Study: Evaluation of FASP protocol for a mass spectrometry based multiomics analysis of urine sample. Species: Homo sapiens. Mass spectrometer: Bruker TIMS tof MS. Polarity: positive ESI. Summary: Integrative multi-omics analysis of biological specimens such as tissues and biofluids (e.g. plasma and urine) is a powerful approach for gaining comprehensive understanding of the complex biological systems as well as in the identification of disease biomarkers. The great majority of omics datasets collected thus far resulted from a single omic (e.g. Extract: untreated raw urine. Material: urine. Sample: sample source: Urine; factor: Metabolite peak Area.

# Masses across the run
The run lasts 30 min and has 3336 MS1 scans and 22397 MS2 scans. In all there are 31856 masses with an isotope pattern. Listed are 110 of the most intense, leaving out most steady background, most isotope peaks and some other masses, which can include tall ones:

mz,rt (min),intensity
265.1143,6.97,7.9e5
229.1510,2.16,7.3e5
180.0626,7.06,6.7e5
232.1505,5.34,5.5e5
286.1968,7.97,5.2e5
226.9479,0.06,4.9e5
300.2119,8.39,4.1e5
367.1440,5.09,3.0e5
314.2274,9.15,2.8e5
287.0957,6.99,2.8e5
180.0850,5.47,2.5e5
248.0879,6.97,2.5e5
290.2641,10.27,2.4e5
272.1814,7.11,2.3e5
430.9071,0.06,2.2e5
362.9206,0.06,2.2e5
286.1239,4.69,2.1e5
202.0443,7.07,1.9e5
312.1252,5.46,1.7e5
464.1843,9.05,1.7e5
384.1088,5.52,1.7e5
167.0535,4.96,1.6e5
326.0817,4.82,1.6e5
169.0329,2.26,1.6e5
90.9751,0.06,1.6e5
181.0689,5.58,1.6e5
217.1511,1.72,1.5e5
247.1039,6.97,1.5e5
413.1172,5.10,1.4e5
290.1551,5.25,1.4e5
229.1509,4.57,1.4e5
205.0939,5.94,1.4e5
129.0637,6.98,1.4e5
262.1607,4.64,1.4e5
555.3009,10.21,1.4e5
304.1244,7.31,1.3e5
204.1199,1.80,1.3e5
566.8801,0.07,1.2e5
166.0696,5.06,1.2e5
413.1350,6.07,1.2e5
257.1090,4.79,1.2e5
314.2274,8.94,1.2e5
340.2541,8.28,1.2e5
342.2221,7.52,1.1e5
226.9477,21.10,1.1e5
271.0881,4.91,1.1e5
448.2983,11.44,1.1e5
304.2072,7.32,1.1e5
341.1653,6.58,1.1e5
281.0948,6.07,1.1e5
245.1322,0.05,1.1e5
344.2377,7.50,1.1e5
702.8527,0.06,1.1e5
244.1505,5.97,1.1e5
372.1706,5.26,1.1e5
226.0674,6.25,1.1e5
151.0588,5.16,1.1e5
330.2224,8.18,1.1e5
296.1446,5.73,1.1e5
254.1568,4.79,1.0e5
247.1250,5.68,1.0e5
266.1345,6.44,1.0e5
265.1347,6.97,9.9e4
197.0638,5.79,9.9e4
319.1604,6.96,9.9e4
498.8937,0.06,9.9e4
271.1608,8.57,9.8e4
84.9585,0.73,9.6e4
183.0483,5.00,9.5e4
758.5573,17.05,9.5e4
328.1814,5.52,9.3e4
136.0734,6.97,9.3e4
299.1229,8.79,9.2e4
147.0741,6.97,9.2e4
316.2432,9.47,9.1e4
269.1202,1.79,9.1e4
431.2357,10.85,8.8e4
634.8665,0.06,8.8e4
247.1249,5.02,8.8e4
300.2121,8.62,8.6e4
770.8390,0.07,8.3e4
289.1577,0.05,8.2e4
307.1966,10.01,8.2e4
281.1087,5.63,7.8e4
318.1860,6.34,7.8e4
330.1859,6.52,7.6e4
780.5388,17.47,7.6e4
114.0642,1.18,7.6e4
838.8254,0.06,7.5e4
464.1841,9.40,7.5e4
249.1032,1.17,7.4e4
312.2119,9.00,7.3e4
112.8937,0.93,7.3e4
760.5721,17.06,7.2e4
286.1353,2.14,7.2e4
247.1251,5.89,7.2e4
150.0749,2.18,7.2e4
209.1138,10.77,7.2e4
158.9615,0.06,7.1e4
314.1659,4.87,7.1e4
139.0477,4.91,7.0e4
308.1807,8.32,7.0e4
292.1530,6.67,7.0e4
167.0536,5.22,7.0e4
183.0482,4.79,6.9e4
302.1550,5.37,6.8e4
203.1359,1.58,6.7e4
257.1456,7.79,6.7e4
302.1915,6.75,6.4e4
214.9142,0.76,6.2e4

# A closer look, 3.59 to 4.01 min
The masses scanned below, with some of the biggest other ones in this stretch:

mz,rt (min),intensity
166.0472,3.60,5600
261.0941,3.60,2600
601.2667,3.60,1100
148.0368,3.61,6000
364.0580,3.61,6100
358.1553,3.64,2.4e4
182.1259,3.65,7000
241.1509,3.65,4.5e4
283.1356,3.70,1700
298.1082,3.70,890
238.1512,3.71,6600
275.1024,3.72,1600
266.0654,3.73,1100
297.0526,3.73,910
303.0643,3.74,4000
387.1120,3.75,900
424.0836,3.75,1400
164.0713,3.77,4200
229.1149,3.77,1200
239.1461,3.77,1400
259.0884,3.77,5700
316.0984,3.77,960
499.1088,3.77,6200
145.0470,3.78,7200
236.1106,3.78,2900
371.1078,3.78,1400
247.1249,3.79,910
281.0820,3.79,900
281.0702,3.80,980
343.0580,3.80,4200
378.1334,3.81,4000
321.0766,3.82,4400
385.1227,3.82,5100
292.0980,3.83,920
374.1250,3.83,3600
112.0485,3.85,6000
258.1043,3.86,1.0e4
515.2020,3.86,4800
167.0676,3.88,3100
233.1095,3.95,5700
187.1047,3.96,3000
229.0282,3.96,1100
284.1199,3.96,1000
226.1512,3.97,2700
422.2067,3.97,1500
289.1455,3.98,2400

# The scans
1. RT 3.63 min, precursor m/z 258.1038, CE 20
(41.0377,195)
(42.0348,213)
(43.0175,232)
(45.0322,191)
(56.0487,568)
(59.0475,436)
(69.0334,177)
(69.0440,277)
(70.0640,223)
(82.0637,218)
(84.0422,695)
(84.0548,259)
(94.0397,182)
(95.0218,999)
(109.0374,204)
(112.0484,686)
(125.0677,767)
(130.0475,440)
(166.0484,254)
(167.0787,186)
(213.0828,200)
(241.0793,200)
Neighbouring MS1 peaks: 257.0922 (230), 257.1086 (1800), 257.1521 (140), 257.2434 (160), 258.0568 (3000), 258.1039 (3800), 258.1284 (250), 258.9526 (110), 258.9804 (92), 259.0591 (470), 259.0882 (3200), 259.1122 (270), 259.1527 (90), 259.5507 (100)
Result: Best ion formula, uncertain: C10H16N3O5+. A better scan would help confirm this. Estimated probability 0.61. The spectrum may be mixed.
Peaks: m/z 41.0377 C3H5+; m/z 42.0348 C2H4N+; m/z 43.0175 C2H3O+; m/z 45.0322 C2H5O+; m/z 56.0487 C3H6N+; m/z 69.0334 C4H5O+; m/z 69.0440 C3H5N2+; m/z 70.0640 C4H8N+; m/z 82.0637 C5H8N+; m/z 84.0422 C4H6NO+; m/z 84.0548 C3H6N3+; m/z 94.0397 C4H4N3+; m/z 95.0218 C4H3N2O+; m/z 109.0374 C5H5N2O+; m/z 112.0484 C4H6N3O+; m/z 130.0475 C5H8NO3+; m/z 166.0484 C8H8NO3+ (C2H8N2O2 lost); m/z 241.0793 C10H13N2O5+ (NH3 lost)

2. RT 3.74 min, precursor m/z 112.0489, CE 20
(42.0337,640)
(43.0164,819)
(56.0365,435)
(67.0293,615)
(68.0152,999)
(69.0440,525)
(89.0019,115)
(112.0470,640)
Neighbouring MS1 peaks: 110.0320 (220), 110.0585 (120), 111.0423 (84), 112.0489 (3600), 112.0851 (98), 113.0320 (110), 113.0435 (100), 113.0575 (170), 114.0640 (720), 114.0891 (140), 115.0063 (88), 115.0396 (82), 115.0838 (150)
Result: Precursor loses HNCO to 69.0440. Small ions: 69.0440 C3H5N2+, 67.0293 C3H3N2+, 43.0164 C2H3O+, 42.0337 C2H4N+.

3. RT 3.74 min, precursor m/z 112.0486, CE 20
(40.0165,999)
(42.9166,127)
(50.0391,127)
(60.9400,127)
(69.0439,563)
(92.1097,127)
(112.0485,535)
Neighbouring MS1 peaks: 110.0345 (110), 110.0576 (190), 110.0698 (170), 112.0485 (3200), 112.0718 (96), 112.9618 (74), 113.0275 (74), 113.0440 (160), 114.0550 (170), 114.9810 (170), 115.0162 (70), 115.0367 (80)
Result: Likely formula C4H5N3O ([M+H]+, ion C4H6N3O+). A better scan would help confirm this. Estimated probability 0.93.
Peaks: m/z 40.0165 C2H2N+ (C2H4N2O lost); m/z 69.0439 C3H5N2+ (HNCO lost); m/z 112.0485 C4H6N3O+ (precursor)
Ranked candidates for C4H5N3O [M+H]+: Cytosine, N=c1ccnc(O)[nH]1 (0.38); 1,3-dihydro-1,3,5-triazepin-2-one, O=C1NC=CN=CN1 (0.05); 4-methanimidoyl-1,3-dihydroimidazol-2-one, N=Cc1c[nH]c(=O)[nH]1 (0.04); not listed (0.53)

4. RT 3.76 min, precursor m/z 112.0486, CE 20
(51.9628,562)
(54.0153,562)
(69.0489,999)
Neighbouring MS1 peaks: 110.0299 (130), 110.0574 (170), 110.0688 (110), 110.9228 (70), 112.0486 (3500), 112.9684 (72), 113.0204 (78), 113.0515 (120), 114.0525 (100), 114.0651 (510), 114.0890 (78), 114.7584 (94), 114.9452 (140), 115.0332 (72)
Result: The ion is C4H6N3O+. A better scan would help confirm this. Some main peaks are unassigned, so the spectrum may be mixed.

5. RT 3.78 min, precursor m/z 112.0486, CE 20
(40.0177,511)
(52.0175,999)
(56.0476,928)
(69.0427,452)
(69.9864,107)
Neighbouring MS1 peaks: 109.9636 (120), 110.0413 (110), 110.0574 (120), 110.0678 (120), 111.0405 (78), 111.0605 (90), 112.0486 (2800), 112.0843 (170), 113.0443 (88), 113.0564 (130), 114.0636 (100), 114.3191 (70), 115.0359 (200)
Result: Best ion formula, uncertain: C4H6N3O+. Estimated probability 0.54.
Peaks: m/z 40.0177 C2H2N+ (C2H4N2O lost); m/z 52.0175 C3H2N+ (CH4N2O lost); m/z 56.0476 C3H6N+ (CN2O lost); m/z 69.0427 C3H5N2+ (HNCO lost)
Ranked candidates for C4H5N3O [M+H]+: Cytosine, N=c1ccnc(O)[nH]1 (0.36); not listed (0.64)

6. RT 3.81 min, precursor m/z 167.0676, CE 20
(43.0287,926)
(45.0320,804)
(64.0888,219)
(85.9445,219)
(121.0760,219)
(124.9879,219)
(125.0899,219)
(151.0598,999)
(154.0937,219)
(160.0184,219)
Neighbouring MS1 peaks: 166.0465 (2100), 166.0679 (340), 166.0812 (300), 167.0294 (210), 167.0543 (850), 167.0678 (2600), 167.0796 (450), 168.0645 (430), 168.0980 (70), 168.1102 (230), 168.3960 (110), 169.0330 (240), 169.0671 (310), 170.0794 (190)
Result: Best ion formula, uncertain: C9H11O3+. A better scan would help confirm this. Some main peaks are unassigned, so the spectrum may be mixed.

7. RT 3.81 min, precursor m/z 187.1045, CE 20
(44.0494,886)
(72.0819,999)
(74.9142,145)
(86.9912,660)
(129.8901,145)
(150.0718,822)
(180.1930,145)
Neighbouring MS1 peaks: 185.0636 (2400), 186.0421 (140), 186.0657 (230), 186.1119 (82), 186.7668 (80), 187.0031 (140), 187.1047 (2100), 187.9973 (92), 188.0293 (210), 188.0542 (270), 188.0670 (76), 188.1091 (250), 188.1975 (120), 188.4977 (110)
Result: Best ion formula, uncertain: C8H15N2O3+. A better scan would help confirm this. Some main peaks are unassigned, so the spectrum may be mixed.

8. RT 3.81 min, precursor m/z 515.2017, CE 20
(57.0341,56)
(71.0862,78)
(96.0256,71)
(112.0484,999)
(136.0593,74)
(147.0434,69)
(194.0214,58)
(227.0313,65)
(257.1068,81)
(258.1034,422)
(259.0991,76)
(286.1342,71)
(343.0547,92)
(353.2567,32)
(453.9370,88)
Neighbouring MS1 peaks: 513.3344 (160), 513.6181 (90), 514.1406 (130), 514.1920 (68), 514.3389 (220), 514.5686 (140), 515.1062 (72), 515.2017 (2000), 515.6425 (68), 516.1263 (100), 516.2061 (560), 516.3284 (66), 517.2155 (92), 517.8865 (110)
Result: Small ions: 112.0484 C4H6N3O+, 71.0862 C5H11+, 57.0341 C3H5O+.

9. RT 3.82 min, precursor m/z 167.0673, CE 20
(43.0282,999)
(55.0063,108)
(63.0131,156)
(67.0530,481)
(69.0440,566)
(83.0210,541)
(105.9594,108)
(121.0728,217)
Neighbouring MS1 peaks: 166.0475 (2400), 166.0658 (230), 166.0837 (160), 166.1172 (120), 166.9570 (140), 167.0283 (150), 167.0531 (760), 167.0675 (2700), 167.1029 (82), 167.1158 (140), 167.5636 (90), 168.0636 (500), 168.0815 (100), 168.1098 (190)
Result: Best ion formula, uncertain: C9H11O3+. A better scan would help confirm this. Some main peaks are unassigned, so the spectrum may be mixed.

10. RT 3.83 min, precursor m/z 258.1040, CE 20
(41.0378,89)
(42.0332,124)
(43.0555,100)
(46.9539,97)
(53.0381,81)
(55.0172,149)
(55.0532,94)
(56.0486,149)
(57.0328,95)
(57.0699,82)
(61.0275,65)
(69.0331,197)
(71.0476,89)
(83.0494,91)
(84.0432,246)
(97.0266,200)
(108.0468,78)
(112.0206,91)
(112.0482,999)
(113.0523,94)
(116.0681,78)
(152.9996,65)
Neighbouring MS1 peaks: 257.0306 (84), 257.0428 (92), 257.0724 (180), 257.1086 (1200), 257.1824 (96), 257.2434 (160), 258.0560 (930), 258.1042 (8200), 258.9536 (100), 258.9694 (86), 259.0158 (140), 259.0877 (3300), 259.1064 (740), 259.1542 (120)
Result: Best ion formula, uncertain: C10H16N3O5+. A better scan would help confirm this. Estimated probability 0.77.
Peaks: m/z 41.0378 C3H5+; m/z 42.0332 C2H4N+; m/z 43.0555 C3H7+; m/z 53.0381 C4H5+; m/z 55.0172 C3H3O+; m/z 55.0532 C4H7+; m/z 56.0486 C3H6N+; m/z 57.0328 C3H5O+; m/z 57.0699 C4H9+; m/z 61.0275 C2H5O2+; m/z 69.0331 C4H5O+; m/z 83.0494 C5H7O+; m/z 84.0432 C4H6NO+; m/z 112.0482 C4H6N3O+

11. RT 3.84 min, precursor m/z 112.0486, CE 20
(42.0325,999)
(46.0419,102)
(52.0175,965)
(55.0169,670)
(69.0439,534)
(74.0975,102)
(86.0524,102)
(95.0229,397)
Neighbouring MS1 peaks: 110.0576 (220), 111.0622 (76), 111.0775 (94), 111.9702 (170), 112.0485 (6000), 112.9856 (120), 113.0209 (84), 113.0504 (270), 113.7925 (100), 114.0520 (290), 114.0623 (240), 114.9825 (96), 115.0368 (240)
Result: Comes out with scan 10, whose fragments include this mass, so it may be a piece formed before the scan. Going by this scan only: The ion is C4H6N3O+. A better scan would help confirm this. Estimated probability 0.98.
Peaks: m/z 42.0325 C2H4N+ (C2H2N2O lost); m/z 52.0175 C3H2N+ (CH4N2O lost); m/z 55.0169 C3H3O+ (CH3N3 lost); m/z 69.0439 C3H5N2+ (HNCO lost); m/z 95.0229 C4H3N2O+ (NH3 lost)

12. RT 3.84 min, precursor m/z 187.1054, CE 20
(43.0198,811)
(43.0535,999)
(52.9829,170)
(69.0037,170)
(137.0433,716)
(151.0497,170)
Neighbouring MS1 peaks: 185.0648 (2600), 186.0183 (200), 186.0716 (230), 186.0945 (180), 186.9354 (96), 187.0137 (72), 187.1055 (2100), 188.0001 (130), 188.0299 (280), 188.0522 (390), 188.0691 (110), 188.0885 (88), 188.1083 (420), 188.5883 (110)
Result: The ion is C8H15N2O3+. A better scan would help confirm this. Some main peaks are unassigned, so the spectrum may be mixed.

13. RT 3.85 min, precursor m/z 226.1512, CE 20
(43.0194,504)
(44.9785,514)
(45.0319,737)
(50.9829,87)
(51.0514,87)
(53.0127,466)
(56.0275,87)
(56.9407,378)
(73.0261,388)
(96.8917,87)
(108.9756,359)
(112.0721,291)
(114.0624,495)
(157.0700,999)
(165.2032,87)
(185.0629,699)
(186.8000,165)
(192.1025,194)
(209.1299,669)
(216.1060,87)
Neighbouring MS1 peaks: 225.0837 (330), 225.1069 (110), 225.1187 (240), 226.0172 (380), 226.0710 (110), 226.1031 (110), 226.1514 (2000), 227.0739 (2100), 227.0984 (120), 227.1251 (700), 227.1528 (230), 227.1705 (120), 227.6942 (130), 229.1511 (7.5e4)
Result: Best ion formula, uncertain: C11H20N3O2+. A better scan would help confirm this. Some main peaks are unassigned, so the spectrum may be mixed.

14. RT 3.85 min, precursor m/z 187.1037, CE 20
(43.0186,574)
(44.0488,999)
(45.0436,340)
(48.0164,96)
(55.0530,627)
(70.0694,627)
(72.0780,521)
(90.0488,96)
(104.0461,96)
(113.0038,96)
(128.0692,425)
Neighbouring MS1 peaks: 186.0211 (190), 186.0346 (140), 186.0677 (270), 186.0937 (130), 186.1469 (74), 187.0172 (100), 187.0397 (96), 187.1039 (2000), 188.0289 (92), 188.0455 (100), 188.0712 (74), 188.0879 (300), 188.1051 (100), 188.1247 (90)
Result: Small ions: 44.0488 C2H6N+.

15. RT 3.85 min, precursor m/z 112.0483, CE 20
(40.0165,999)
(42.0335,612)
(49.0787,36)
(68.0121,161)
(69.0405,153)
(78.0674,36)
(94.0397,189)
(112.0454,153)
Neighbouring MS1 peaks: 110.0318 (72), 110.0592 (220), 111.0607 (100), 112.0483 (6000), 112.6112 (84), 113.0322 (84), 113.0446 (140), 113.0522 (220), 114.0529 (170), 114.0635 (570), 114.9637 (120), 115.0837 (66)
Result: Comes out with scan 10, whose fragments include this mass, so it may be a piece formed before the scan. Going by this scan only: Small ions: 68.0121 C3H2NO+, 42.0335 C2H4N+, 40.0165 C2H2N+.

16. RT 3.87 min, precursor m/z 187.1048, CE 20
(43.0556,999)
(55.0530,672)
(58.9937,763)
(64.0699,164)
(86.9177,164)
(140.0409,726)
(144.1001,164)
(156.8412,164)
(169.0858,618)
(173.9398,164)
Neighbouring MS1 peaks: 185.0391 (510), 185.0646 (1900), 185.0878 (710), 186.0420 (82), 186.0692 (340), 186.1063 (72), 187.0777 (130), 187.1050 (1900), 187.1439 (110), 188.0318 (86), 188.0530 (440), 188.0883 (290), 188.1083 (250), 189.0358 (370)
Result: The ion is C8H15N2O3+. A better scan would help confirm this. Some main peaks are unassigned, so the spectrum may be mixed.

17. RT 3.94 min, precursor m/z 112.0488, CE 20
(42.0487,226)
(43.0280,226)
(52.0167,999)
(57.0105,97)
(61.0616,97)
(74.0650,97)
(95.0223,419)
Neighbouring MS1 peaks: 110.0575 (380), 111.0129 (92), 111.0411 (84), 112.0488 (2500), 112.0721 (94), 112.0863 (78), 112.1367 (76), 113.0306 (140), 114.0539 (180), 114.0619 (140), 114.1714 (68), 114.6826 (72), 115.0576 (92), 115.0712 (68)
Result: Elutes with scan 10, whose fragments include this mass, so it may be a piece broken off in the ion source. Without that clue: [M+H]+ of C4H5N3O; best candidate, uncertain: Cytosine, N=c1ccnc(O)[nH]1. A better scan would help confirm this. Estimated probability 0.59.
Peaks: m/z 52.0167 C3H2N+ (CH4N2O lost); m/z 95.0223 C4H3N2O+ (NH3 lost)
Ranked candidates for C4H5N3O [M+H]+: Cytosine, N=c1ccnc(O)[nH]1 (0.59); 1-hydroxypyrimidin-4-imine, N=c1ccn(O)cn1 (0.08); not listed (0.33)

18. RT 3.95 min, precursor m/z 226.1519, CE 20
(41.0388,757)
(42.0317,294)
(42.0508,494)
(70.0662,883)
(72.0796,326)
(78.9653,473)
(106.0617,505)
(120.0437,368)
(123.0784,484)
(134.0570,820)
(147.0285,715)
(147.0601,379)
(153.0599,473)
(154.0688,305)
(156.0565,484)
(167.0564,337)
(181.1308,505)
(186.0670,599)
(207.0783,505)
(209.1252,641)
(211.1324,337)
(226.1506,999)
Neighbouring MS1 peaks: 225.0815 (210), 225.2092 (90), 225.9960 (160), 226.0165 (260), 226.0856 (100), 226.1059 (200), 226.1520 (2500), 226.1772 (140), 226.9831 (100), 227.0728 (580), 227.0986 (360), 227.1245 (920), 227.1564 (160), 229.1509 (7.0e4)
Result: Precursor loses NH3 to 209.1252, CH3NO to 181.1308. Small ions: 72.0796 C4H10N+, 70.0662 C4H8N+, 41.0388 C3H5+.

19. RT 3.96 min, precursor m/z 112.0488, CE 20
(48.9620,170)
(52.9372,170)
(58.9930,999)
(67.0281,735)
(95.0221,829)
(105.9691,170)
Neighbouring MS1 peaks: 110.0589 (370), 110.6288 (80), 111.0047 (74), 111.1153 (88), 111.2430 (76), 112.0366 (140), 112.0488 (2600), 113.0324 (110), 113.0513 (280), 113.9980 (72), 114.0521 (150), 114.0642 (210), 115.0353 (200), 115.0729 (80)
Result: Elutes with scan 10, whose fragments include this mass, so it may be a piece formed before the scan. From this scan alone: The ion is C4H6N3O+. Estimated probability 0.98. Likely class: Diazines. A better scan would help confirm this.
Peaks: m/z 67.0281 C3H3N2+ (CH3NO lost); m/z 95.0221 C4H3N2O+ (NH3 lost)

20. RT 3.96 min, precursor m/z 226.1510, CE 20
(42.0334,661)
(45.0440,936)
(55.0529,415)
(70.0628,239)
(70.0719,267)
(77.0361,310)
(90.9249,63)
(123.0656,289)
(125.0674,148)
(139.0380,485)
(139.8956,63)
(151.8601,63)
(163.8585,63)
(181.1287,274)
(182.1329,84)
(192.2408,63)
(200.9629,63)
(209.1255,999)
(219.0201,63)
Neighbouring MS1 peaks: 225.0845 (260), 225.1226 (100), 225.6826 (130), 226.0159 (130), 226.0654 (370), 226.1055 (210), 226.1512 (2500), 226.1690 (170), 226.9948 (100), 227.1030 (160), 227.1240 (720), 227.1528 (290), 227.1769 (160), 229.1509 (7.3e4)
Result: Best ion formula, uncertain: C11H20N3O2+. A better scan would help confirm this. Estimated probability 0.69.
Peaks: m/z 42.0334 C2H4N+; m/z 55.0529 C4H7+; m/z 209.1255 C11H17N2O2+ (NH3 lost)

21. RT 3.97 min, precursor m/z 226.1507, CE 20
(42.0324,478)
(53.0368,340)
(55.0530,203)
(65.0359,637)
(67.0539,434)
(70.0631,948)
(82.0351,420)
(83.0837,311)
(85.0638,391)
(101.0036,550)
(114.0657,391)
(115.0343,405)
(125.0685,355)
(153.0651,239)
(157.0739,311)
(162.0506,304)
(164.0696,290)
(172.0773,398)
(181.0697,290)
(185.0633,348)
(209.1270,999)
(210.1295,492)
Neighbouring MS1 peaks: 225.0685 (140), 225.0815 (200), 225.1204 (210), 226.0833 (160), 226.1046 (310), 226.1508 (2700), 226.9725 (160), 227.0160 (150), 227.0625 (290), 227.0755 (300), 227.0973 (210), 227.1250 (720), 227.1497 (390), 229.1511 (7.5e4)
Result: Best ion formula, uncertain: C11H20N3O2+. A better scan would help confirm this. Estimated probability 0.65.
Peaks: m/z 42.0324 C2H4N+; m/z 53.0368 C4H5+; m/z 55.0530 C4H7+; m/z 67.0539 C5H7+; m/z 70.0631 C4H8N+; m/z 83.0837 C6H11+; m/z 85.0638 C5H9O+; m/z 114.0657 C4H8N3O+; m/z 125.0685 C6H9N2O+; m/z 153.0651 C7H9N2O2+ (C4H11N lost); m/z 209.1270 C11H17N2O2+ (NH3 lost)

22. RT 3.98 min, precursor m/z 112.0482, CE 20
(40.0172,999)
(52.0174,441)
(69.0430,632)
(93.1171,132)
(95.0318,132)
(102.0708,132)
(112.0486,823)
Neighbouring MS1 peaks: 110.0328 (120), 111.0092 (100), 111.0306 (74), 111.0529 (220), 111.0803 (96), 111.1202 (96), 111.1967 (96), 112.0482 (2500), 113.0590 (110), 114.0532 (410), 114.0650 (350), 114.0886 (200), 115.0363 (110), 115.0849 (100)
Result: Comes out with scan 10, which has this ion among its fragments, so it may be a piece formed before the scan. Going by this scan only: Precursor loses HNCO to 69.0430. Small ions: 69.0430 C3H5N2+, 52.0174 C3H2N+, 40.0172 C2H2N+.

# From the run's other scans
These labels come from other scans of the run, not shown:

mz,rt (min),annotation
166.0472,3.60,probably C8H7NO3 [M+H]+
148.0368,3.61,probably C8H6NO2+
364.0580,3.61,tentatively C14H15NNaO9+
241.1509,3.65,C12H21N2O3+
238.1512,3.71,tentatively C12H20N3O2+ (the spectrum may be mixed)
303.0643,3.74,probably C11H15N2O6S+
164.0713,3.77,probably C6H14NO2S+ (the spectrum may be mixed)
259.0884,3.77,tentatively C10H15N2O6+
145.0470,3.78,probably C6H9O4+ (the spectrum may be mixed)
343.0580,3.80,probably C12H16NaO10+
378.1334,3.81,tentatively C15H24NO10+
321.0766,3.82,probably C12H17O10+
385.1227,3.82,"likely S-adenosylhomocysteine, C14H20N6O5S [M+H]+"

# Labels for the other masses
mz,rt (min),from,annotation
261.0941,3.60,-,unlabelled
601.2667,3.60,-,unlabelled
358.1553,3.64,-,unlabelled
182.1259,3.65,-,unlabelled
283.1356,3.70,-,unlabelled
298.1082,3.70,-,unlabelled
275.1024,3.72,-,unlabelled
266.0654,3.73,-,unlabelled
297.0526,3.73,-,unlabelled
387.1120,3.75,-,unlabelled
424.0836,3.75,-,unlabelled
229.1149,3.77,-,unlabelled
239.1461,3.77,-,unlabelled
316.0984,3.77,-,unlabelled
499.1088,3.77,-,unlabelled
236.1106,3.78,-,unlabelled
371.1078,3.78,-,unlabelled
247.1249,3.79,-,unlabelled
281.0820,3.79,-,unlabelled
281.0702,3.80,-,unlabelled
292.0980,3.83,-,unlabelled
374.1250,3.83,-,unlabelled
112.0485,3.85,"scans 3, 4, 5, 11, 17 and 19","tentatively Cytosine, C4H5N3O [M+H]+"
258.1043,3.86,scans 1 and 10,tentatively C10H16N3O5+ (the spectrum may be mixed)
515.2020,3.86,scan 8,unlabelled
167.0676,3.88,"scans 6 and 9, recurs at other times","tentatively C9H11O3+ (the spectrum may be mixed) (perhaps background, or a peak's tail)"
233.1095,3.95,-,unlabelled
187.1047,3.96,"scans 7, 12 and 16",tentatively C8H15N2O3+ (the spectrum may be mixed)
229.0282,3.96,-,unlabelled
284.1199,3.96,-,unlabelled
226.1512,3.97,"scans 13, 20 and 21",tentatively C11H20N3O2+ (the spectrum may be mixed)
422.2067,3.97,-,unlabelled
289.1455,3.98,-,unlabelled